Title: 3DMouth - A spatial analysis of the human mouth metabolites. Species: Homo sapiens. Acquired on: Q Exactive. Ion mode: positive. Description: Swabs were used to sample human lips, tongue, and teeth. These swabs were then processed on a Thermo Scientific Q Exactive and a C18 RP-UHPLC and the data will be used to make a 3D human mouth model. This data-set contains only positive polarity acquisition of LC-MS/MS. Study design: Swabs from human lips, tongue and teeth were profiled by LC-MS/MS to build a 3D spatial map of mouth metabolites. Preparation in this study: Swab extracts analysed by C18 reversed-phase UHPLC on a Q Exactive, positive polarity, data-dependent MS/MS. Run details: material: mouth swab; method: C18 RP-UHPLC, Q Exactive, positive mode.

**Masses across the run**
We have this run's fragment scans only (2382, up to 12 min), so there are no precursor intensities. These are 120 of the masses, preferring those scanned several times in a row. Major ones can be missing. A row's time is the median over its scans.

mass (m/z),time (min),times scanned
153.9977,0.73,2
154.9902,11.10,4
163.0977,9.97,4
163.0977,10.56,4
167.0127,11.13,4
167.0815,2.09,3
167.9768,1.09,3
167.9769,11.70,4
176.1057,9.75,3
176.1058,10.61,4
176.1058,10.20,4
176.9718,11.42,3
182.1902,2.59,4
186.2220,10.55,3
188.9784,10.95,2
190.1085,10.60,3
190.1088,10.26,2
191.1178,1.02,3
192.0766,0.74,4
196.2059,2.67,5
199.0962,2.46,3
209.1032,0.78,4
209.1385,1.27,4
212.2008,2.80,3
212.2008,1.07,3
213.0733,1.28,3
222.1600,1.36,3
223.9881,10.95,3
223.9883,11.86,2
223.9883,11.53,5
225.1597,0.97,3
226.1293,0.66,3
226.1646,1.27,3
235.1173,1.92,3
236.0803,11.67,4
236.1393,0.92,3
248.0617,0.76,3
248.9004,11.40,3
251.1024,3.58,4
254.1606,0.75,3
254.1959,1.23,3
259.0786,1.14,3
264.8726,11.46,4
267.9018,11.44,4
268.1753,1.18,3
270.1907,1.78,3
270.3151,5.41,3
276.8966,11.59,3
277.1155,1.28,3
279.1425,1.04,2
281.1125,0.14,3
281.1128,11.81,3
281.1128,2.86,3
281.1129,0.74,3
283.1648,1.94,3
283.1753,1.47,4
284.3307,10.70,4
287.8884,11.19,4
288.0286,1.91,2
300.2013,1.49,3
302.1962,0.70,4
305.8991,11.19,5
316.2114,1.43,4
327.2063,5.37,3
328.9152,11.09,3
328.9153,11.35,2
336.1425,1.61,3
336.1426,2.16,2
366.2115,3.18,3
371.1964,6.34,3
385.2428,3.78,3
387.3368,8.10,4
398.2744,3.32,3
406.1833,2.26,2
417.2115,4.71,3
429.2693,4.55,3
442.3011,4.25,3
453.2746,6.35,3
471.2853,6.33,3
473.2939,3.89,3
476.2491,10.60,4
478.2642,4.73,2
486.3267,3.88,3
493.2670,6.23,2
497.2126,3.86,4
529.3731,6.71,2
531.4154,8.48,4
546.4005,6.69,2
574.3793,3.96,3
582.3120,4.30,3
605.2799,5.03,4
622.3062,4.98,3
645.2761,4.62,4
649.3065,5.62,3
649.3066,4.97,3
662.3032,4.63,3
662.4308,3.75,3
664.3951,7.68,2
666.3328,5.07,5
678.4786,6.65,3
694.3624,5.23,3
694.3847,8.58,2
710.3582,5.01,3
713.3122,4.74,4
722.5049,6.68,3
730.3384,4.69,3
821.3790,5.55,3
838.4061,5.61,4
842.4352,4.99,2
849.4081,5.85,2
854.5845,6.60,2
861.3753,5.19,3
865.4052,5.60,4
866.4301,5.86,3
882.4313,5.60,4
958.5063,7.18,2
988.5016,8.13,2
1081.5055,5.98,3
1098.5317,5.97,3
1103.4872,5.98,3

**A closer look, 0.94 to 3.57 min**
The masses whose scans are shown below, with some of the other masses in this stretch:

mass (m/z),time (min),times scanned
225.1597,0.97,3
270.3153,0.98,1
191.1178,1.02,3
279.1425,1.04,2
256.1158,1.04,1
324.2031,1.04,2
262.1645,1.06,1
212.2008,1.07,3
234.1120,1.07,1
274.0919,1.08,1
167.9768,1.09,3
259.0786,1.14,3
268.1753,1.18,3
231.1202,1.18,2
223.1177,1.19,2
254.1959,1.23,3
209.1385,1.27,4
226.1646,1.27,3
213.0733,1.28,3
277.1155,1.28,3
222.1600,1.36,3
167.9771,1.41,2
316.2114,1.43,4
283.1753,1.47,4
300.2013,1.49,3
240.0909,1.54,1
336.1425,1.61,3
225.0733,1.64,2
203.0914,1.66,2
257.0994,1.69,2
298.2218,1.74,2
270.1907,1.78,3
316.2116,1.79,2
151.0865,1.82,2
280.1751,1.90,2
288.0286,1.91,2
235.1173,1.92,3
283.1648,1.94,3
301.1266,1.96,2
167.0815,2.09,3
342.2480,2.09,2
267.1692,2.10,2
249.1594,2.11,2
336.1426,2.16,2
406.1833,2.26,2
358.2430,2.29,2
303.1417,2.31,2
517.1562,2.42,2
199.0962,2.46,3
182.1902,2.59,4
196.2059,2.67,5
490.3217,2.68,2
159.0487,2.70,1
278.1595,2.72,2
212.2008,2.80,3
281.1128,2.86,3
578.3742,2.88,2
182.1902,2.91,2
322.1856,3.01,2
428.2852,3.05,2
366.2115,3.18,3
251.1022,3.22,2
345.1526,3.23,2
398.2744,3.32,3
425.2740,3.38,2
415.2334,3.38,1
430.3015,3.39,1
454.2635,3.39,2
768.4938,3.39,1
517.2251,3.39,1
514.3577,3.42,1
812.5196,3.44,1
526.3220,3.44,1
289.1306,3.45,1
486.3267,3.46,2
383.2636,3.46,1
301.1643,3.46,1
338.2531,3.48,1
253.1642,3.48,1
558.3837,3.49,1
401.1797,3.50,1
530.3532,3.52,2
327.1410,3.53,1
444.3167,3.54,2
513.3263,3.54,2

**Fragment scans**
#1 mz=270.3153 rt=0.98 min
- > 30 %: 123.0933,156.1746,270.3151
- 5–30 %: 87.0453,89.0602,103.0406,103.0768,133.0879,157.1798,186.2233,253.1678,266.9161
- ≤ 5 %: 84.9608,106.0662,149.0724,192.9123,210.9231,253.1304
Best ion formula, uncertain: C18H40N+. A better scan would help confirm this.

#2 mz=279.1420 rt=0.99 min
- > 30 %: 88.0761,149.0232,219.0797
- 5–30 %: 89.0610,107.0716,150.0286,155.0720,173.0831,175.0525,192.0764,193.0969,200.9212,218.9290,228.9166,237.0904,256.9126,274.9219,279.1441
C13H19N4O3+; most likely C13H18N4O3 as [M+H]+. No structure assigned.
Peak assignments: 279.1441 precursor; 219.0797 C11H11N2O3+ (C2H8N2 lost); 193.0969 C10H13N2O2+ (C3H6N2O lost); 192.0764 C9H10N3O2+ (C4H9NO lost); 175.0525 C9H7N2O2+; 173.0831 C9H9N4+; 149.0232 C8H5O3+; 107.0716 C4H11O3+; 88.0761 C4H10NO+

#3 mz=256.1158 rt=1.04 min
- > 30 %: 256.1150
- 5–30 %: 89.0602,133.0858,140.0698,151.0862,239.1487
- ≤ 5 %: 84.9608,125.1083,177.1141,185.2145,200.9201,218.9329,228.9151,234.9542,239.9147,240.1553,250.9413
C10H19NNaO5+; most likely C10H19NO5 as [M+Na]+. No structure assigned. A better scan would help confirm this.
Peak assignments: 256.1150 precursor; 177.1141 C8H17O4+ (C2H2NNaO lost); 89.0602 C4H9O2+

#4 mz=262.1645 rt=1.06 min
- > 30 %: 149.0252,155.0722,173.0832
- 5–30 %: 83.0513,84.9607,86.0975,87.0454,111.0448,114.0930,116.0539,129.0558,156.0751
Fragments with one fitting formula: 87.0454 C4H7O2+, 86.0975 C5H12N+, 83.0513 C5H7O+. No confident formula. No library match.

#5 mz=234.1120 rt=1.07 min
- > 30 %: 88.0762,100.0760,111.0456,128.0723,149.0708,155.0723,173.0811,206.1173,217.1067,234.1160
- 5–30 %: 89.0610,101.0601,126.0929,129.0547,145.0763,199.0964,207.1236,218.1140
Best ion formula, uncertain: C13H16NO3+.
Peak assignments: 206.1173 C12H16NO2+ (CO lost); 129.0547 C6H9O3+; 128.0723 C6H10NO2+; 126.0929 C7H12NO+; 111.0456 C6H7O2+; 101.0601 C5H9O2+; 100.0760 C5H10NO+; 88.0762 C4H10NO+

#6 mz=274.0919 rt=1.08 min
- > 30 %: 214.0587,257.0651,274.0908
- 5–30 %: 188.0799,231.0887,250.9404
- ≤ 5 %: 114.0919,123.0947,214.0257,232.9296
C10H13N5NaO3+; most likely C10H13N5O3 as [M+Na]+. No structure assigned. Another ion of the same compound would help confirm this.
Peak assignments: 274.0908 precursor; 257.0651 C10H10N4NaO3+ (NH3 lost); 231.0887 C9H12N4NaO2+ (HNCO lost); 214.0587 C9H9N3NaO2+ (CH4N2O lost); 114.0919 C6H12NO+

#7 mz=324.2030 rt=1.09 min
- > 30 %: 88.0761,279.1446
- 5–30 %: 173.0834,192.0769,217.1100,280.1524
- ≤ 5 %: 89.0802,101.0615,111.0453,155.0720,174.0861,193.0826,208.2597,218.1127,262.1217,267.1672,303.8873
Neutral losses: C2H7N to 279.1446. Fragments with one fitting formula: 88.0761 C4H10NO+. Tentative formulas, best first: C14H30NO7+ 0.22. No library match.

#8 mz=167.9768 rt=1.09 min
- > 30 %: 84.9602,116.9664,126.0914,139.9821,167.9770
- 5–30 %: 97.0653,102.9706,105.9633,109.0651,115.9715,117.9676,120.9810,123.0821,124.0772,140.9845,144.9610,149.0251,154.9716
Likely inorganic or metal-containing ion.

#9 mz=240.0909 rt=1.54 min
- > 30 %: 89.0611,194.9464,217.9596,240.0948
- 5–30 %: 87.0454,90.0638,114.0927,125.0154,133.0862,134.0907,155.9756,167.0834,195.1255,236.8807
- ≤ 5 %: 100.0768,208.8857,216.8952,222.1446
Fragments with one fitting formula: 89.0611 C4H9O2+, 87.0454 C4H7O2+. No confident formula. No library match.

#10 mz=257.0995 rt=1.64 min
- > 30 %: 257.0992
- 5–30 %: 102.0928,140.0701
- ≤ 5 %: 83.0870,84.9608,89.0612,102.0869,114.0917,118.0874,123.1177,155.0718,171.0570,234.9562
Composition C10H18NaO6+; not identified further. Another ion of the same compound would help confirm this.

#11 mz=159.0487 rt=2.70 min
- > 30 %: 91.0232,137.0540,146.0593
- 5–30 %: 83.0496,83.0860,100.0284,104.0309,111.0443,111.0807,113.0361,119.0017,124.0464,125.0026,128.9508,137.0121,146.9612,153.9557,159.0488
Neutral losses: CH4S to 111.0443. Fragments with one fitting formula: 83.0860 C6H11+. No confident formula. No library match.

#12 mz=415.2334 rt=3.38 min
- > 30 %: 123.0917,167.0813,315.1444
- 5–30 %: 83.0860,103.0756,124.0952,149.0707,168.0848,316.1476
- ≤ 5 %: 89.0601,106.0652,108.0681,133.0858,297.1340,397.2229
Best ion formula, uncertain: C22H31N4O4+.
Peak assignments: 315.1444 C16H19N4O3+; 167.0813 C8H11N2O2+; 149.0707 C8H9N2O+; 123.0917 C7H11N2+; 103.0756 C5H11O2+; 83.0860 C6H11+

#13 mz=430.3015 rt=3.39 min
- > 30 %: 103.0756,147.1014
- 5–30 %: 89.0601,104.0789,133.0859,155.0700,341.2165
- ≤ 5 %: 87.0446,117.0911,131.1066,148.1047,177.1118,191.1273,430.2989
Best ion formula, uncertain: C19H44NO9+.
Peak assignments: 430.2989 precursor; 341.2165 C15H33O8+ (C4H11NO lost); 147.1014 C7H15O3+; 103.0756 C5H11O2+; 89.0601 C4H9O2+

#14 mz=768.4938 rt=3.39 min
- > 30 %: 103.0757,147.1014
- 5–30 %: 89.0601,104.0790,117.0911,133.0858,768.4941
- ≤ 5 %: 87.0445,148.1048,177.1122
Tentatively COCCOCCOCCOCCOCCOCCOCCOCCOCCOCCOCCOCCOCCOCCOCCOCCOC (C34H70O17, [M+NH4]+). Class: Organooxygen compounds.
Peak assignments: 768.4941 precursor; 147.1014 C7H15O3+; 117.0911 C6H13O2+; 103.0757 C5H11O2+; 89.0601 C4H9O2+
Candidates for C34H70O17 [M+NH4]+, with the chance of each: 0.64 COCCOCCOCCOCCOCCOCCOCCOCCOCCOCCOCCOCCOCCOCCOCCOCCOC; 0.36 none of these

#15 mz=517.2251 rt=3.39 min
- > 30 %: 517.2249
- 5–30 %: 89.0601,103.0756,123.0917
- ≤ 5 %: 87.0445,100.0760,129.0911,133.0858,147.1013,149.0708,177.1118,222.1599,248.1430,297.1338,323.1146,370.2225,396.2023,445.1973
Fragments with one fitting formula: 89.0601 C4H9O2+, 87.0445 C4H7O2+. No confident formula. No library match.

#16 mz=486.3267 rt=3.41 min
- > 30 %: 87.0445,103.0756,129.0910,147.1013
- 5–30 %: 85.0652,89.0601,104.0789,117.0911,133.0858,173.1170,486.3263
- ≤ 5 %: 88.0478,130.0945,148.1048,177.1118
Tentatively C=CCOCCOCCOCCOCCOCCOCCOCCOCCOCCOC (C22H44O10, [M+NH4]+).
Peak assignments: 486.3263 precursor; 177.1118 C8H17O4+; 173.1170 C9H17O3+; 147.1013 C7H15O3+; 129.0910 C7H13O2+; 117.0911 C6H13O2+; 103.0756 C5H11O2+; 89.0601 C4H9O2+; 87.0445 C4H7O2+; 85.0652 C5H9O+
Candidates for C22H44O10 [M+NH4]+, with the chance of each: 0.61 C=CCOCCOCCOCCOCCOCCOCCOCCOCCOCCOC; 0.39 none of these

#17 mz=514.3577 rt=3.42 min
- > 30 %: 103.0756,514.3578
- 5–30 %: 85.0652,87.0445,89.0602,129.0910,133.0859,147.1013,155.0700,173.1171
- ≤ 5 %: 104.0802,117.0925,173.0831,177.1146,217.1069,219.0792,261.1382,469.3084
Fragments with one fitting formula: 89.0602 C4H9O2+, 87.0445 C4H7O2+. No confident formula. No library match.

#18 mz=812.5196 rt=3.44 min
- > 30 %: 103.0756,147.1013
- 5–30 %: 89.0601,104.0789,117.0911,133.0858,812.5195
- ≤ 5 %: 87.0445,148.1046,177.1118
Tentatively COCCOCCOCCOCCOCCOCCOCCOCCOCCOCCOCCOCCOCCOCCOCCOCCOCCOC (C36H74O18, [M+NH4]+).
Peak assignments: 812.5195 precursor; 147.1013 C7H15O3+; 117.0911 C6H13O2+; 103.0756 C5H11O2+; 89.0601 C4H9O2+
Candidates for C36H74O18 [M+NH4]+, with the chance of each: 0.58 COCCOCCOCCOCCOCCOCCOCCOCCOCCOCCOCCOCCOCCOCCOCCOCCOCCOC; 0.05 COCCOCCOCCOCCOCCOCC(COCCOCCOCCOCCOCCOC)OCCOCCOCCOCCOCCOC; 0.37 none of these

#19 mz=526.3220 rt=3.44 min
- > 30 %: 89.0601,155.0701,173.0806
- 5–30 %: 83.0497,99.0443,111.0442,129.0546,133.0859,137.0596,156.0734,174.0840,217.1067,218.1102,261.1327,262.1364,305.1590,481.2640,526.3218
Best ion formula, uncertain: C24H48NO11+.
Peak assignments: 526.3218 precursor; 481.2640 C22H41O11+ (C2H7N lost); 305.1590 C14H25O7+; 261.1327 C12H21O6+; 217.1067 C10H17O5+; 173.0806 C8H13O4+; 137.0596 C8H9O2+; 129.0546 C6H9O3+; 111.0442 C6H7O2+; 99.0443 C5H7O2+; 89.0601 C4H9O2+; 83.0497 C5H7O+

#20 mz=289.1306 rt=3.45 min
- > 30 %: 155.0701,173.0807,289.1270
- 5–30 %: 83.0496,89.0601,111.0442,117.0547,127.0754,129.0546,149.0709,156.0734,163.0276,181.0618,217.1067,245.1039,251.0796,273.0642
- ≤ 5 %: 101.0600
Fragments with one fitting formula: 117.0547 C5H9O3+, 89.0601 C4H9O2+. Tentative formulas, best first: C14H17N4O3+ 0.19. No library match.

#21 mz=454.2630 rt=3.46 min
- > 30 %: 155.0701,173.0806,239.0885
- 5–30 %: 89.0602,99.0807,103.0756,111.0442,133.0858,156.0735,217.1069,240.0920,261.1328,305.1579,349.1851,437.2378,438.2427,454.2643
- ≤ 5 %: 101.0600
C20H40NO10+; most likely C20H36O10 as [M+NH4]+. No structure assigned.
Peak assignments: 454.2643 precursor; 437.2378 C20H37O10+ (NH3 lost); 349.1851 C16H29O8+; 305.1579 C14H25O7+; 261.1328 C12H21O6+; 217.1069 C10H17O5+; 173.0806 C8H13O4+; 111.0442 C6H7O2+; 103.0756 C5H11O2+; 101.0600 C5H9O2+; 99.0807 C6H11O+; 89.0602 C4H9O2+
Candidates for C20H36O10 [M+NH4]+, with the chance of each: 0.15 O=C1CCCCC(=O)OCCOCCOCCOCCOCCOCCOCCO1 (in silico); 0.85 none of these

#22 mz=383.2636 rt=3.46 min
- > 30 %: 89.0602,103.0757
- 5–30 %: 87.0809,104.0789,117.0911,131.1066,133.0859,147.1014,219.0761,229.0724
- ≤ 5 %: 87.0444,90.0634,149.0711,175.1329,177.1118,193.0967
Tentatively CCCOCCOCCOCCOCCOCCOCCOCCOC (C18H38O8, [M+H]+).
Peak assignments: 175.1329 C9H19O3+; 147.1014 C7H15O3+; 131.1066 C7H15O2+; 117.0911 C6H13O2+; 103.0757 C5H11O2+; 89.0602 C4H9O2+; 87.0809 C5H11O+
Candidates for C18H38O8 [M+H]+, with the chance of each: 0.52 CCCOCCOCCOCCOCCOCCOCCOCCOC; 0.13 COCCOCCOCCOCCOCCOCCOCCOC(C)C; 0.35 none of these

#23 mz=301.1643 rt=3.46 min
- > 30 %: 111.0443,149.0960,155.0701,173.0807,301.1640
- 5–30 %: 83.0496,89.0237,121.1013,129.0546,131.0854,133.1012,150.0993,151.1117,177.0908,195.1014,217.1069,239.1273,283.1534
Best ion formula, uncertain: C15H25O6+.
Peak assignments: 301.1640 precursor; 283.1534 C15H23O5+ (H2O lost); 239.1273 C13H19O4+ (C2H6O2 lost); 217.1069 C10H17O5+ (C5H8O lost); 195.1014 C11H15O3+; 173.0807 C8H13O4+; 151.1117 C10H15O+; 149.0960 C10H13O+; 131.0854 C10H11+; 129.0546 C6H9O3+; 121.1013 C9H13+; 111.0443 C6H7O2+; 89.0237 C3H5O3+; 83.0496 C5H7O+

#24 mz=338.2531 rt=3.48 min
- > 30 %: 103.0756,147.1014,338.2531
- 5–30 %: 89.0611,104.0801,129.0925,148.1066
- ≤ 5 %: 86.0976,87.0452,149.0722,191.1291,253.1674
Best ion formula, uncertain: C16H36NO6+.
Peak assignments: 338.2531 precursor; 147.1014 C7H15O3+; 129.0925 C7H13O2+; 103.0756 C5H11O2+; 89.0611 C4H9O2+

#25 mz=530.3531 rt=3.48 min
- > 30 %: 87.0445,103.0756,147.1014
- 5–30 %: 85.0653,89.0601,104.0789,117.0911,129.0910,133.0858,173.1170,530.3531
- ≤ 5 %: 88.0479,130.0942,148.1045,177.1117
Tentatively C=CCOCCOCCOCCOCCOCCOCCOCCOCCOCCOCCOC (C24H48O11, [M+NH4]+).
Peak assignments: 530.3531 precursor; 177.1117 C8H17O4+; 173.1170 C9H17O3+; 147.1014 C7H15O3+; 129.0910 C7H13O2+; 117.0911 C6H13O2+; 103.0756 C5H11O2+; 89.0601 C4H9O2+; 87.0445 C4H7O2+; 85.0653 C5H9O+
Candidates for C24H48O11 [M+NH4]+, with the chance of each: 0.52 C=CCOCCOCCOCCOCCOCCOCCOCCOCCOCCOCCOC; 0.03 C=COCCCOCCOCCOCCOCCOCCOCCOCCOCCOCCOC; 0.45 none of these

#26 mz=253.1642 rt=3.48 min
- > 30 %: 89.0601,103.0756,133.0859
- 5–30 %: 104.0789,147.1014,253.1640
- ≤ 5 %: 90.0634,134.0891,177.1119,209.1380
[M+H]+ of C11H24O6; probably 2,5,8,11,14-Pentaoxahexadecan-16-ol, COCCOCCOCCOCCOCCO or a near isomer. Class: Organooxygen compounds.
Peak assignments: 253.1640 precursor; 177.1119 C8H17O4+ (C3H8O2 lost); 147.1014 C7H15O3+; 103.0756 C5H11O2+; 89.0601 C4H9O2+
Candidates for C11H24O6 [M+H]+, with the chance of each: 0.48 2,5,8,11,14-Pentaoxahexadecan-16-ol, COCCOCCOCCOCCOCCO; 0.52 none of these

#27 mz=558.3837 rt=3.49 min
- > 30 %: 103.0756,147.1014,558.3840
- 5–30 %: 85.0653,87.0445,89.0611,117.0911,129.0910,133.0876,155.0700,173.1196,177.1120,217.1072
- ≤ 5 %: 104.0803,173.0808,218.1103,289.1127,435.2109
C26H56NO11+; most likely C26H52O11 as [M+NH4]+. No structure assigned. A better scan would help confirm this.
Peak assignments: 558.3840 precursor; 289.1127 C9H21O10+; 217.1072 C10H17O5+; 177.1120 C8H17O4+; 173.1196 C9H17O3+; 173.0808 C8H13O4+; 147.1014 C7H15O3+; 129.0910 C7H13O2+; 117.0911 C6H13O2+; 103.0756 C5H11O2+; 89.0611 C4H9O2+; 87.0445 C4H7O2+; 85.0653 C5H9O+
Candidates, with the chance of each: 0.06 COCCOCCOCCOCCOCCOCCOCCOCCOCCCCC(=O)OC(C)(C)C as [M+NH4]+ (in silico); 0.05 CCCNCCOCCOCCOCCOCCOCCOCCOCCOCCOCCOCCOC as [M+H]+; 0.89 none of these

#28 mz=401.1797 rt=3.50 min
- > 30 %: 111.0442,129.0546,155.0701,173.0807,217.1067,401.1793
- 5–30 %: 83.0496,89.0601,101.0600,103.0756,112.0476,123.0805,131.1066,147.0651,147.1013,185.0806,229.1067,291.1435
Reads as magnesium adduct ion (MgC13H33N2O8S+).

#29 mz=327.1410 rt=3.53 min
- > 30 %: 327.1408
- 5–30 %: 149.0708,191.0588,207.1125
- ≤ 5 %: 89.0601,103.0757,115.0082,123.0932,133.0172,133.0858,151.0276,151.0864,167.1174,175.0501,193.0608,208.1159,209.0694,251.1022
Reads as calcium adduct ion (CaC14H27N2O2S+).

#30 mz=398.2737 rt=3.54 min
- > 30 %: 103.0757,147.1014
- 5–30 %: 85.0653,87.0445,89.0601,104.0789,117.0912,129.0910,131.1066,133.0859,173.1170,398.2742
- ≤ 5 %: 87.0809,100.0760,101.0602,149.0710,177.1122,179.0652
Tentatively C=CCOCCOCCOCCOCCOCCOCCOCCOC (C18H36O8, [M+NH4]+).
Peak assignments: 398.2742 precursor; 173.1170 C9H17O3+; 147.1014 C7H15O3+; 131.1066 C7H15O2+; 129.0910 C7H13O2+; 117.0912 C6H13O2+; 103.0757 C5H11O2+; 89.0601 C4H9O2+; 87.0445 C4H7O2+; 85.0653 C5H9O+
Candidates for C18H36O8 [M+NH4]+, with the chance of each: 0.68 C=CCOCCOCCOCCOCCOCCOCCOCCOC; 0.32 none of these

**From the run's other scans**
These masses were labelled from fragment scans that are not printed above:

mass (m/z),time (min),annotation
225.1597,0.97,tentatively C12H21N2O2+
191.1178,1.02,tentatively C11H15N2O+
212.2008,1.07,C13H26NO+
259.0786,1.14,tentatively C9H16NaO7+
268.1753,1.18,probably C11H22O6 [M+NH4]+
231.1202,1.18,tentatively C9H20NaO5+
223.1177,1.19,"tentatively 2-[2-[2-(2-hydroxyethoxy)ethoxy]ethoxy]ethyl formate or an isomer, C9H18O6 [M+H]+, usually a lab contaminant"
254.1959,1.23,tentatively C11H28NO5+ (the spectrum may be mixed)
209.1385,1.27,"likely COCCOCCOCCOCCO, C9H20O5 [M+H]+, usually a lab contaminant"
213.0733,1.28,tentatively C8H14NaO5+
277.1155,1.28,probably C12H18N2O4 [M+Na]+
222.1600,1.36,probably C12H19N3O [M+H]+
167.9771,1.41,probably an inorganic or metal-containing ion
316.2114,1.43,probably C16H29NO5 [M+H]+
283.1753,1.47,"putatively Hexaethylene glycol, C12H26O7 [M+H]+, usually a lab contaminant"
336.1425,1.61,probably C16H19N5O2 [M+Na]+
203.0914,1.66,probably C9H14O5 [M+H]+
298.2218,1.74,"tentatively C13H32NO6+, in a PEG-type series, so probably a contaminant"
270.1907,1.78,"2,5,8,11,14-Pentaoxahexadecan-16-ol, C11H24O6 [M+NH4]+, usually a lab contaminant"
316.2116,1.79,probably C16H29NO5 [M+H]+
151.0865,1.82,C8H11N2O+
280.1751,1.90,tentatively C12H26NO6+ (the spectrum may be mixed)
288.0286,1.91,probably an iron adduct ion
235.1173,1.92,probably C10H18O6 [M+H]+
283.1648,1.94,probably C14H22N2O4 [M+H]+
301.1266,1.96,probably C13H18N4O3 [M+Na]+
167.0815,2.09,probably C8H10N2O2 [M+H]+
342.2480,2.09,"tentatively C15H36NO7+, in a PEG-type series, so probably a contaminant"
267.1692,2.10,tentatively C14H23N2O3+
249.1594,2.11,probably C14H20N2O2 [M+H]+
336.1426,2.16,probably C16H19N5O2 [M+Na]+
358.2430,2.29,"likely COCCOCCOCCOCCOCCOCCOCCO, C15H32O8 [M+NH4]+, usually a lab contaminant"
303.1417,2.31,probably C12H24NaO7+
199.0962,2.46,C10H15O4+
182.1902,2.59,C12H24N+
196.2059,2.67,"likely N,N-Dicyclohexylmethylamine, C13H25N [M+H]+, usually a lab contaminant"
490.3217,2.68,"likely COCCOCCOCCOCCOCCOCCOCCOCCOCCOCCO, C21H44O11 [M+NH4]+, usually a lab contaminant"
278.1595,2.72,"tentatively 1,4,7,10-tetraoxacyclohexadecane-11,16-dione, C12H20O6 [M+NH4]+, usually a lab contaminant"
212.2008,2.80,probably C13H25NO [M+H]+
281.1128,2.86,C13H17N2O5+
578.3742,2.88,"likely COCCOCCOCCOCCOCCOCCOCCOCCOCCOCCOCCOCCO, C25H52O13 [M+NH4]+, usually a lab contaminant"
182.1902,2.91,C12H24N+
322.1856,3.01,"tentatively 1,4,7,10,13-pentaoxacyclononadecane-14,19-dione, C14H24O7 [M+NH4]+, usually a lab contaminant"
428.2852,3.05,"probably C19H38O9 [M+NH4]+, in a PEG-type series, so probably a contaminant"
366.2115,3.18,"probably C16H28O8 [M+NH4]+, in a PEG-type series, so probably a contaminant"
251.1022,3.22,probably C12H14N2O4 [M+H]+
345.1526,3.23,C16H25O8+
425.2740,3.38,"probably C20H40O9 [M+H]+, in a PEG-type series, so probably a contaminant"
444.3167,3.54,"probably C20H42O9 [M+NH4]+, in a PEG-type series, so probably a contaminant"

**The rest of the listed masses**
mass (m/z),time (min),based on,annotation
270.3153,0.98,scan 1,tentatively C18H40N+
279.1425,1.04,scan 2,probably C13H18N4O3 [M+H]+
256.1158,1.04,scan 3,probably C10H19NO5 [M+Na]+
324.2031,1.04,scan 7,not assigned
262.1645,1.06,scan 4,not assigned
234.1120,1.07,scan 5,tentatively C13H16NO3+
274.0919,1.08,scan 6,probably C10H13N5O3 [M+Na]+
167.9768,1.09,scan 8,probably an inorganic or metal-containing ion
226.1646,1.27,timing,"probably [M+NH4]+ of the molecule that gives 209.1385 (likely COCCOCCOCCOCCO), usually a lab contaminant"
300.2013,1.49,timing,"probably [M+NH4]+ of the molecule that gives 283.1753 (putatively Hexaethylene glycol), usually a lab contaminant"
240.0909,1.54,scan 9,not assigned
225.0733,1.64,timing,probably [M+Na]+ of the molecule that gives 203.0914 (C9H14O5)
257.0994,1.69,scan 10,probably C10H18NaO6+
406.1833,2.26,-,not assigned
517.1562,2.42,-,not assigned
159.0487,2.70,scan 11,not assigned
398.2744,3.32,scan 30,"tentatively C=CCOCCOCCOCCOCCOCCOCCOCCOC, C18H36O8 [M+NH4]+, usually a lab contaminant"
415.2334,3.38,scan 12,tentatively C22H31N4O4+
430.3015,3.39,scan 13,tentatively C19H44NO9+
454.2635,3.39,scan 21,"probably C20H36O10 [M+NH4]+, in a PEG-type series, so probably a contaminant"
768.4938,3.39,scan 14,"tentatively COCCOCCOCCOCCOCCOCCOCCOCCOCCOCCOCCOCCOCCOCCOCCOCCOC, C34H70O17 [M+NH4]+, usually a lab contaminant"
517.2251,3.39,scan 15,not assigned
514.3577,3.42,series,"likely an ethoxylated polymer, one of a series 44.026 Da apart in neutral mass"
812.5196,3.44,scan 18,"tentatively COCCOCCOCCOCCOCCOCCOCCOCCOCCOCCOCCOCCOCCOCCOCCOCCOCCOC, C36H74O18 [M+NH4]+, usually a lab contaminant"
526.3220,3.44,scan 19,"tentatively C24H48NO11+, in a PEG-type series, so probably a contaminant"
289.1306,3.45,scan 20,not assigned
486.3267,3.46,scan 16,"tentatively C=CCOCCOCCOCCOCCOCCOCCOCCOCCOCCOC, C22H44O10 [M+NH4]+, usually a lab contaminant"
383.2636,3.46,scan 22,"tentatively CCCOCCOCCOCCOCCOCCOCCOCCOC, C18H38O8 [M+H]+, usually a lab contaminant"
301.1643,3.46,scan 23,tentatively C15H25O6+
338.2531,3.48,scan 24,"tentatively C16H36NO6+, in a PEG-type series, so probably a contaminant"
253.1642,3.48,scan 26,"likely 2,5,8,11,14-Pentaoxahexadecan-16-ol or an isomer, C11H24O6 [M+H]+, usually a lab contaminant"
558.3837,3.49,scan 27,"probably C26H52O11 [M+NH4]+, in a PEG-type series, so probably a contaminant"
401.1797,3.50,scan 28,probably a magnesium adduct ion
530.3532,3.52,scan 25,"tentatively C=CCOCCOCCOCCOCCOCCOCCOCCOCCOCCOCCOC, C24H48O11 [M+NH4]+, usually a lab contaminant"
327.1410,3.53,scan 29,probably a calcium adduct ion
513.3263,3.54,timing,"probably [M+H]+ of the molecule that gives 530.3532 (tentatively C=CCOCCOCCOCCOCCOCCOCCOCCOCCOCCOCCOC), usually a lab contaminant"

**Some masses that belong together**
- At 1.27 min, 2 masses probably come from one molecule, likely COCCOCCOCCOCCO (C9H20O5), usually a lab contaminant: 209.1385 [M+H]+ and 226.1646 [M+NH4]+.
- At 1.47 min, 2 masses probably come from one molecule, putatively Hexaethylene glycol (C12H26O7), usually a lab contaminant: 283.1753 [M+H]+ and 300.2013 [M+NH4]+.
- At 1.66 min, 2 masses probably come from one molecule, C9H14O5: 203.0914 [M+H]+ and 225.0733 [M+Na]+.
- At 3.52 min, 2 masses probably come from one molecule, tentatively C=CCOCCOCCOCCOCCOCCOCCOCCOCCOCCOCCOC (C24H48O11), usually a lab contaminant: 530.3532 [M+NH4]+ and 513.3263 [M+H]+.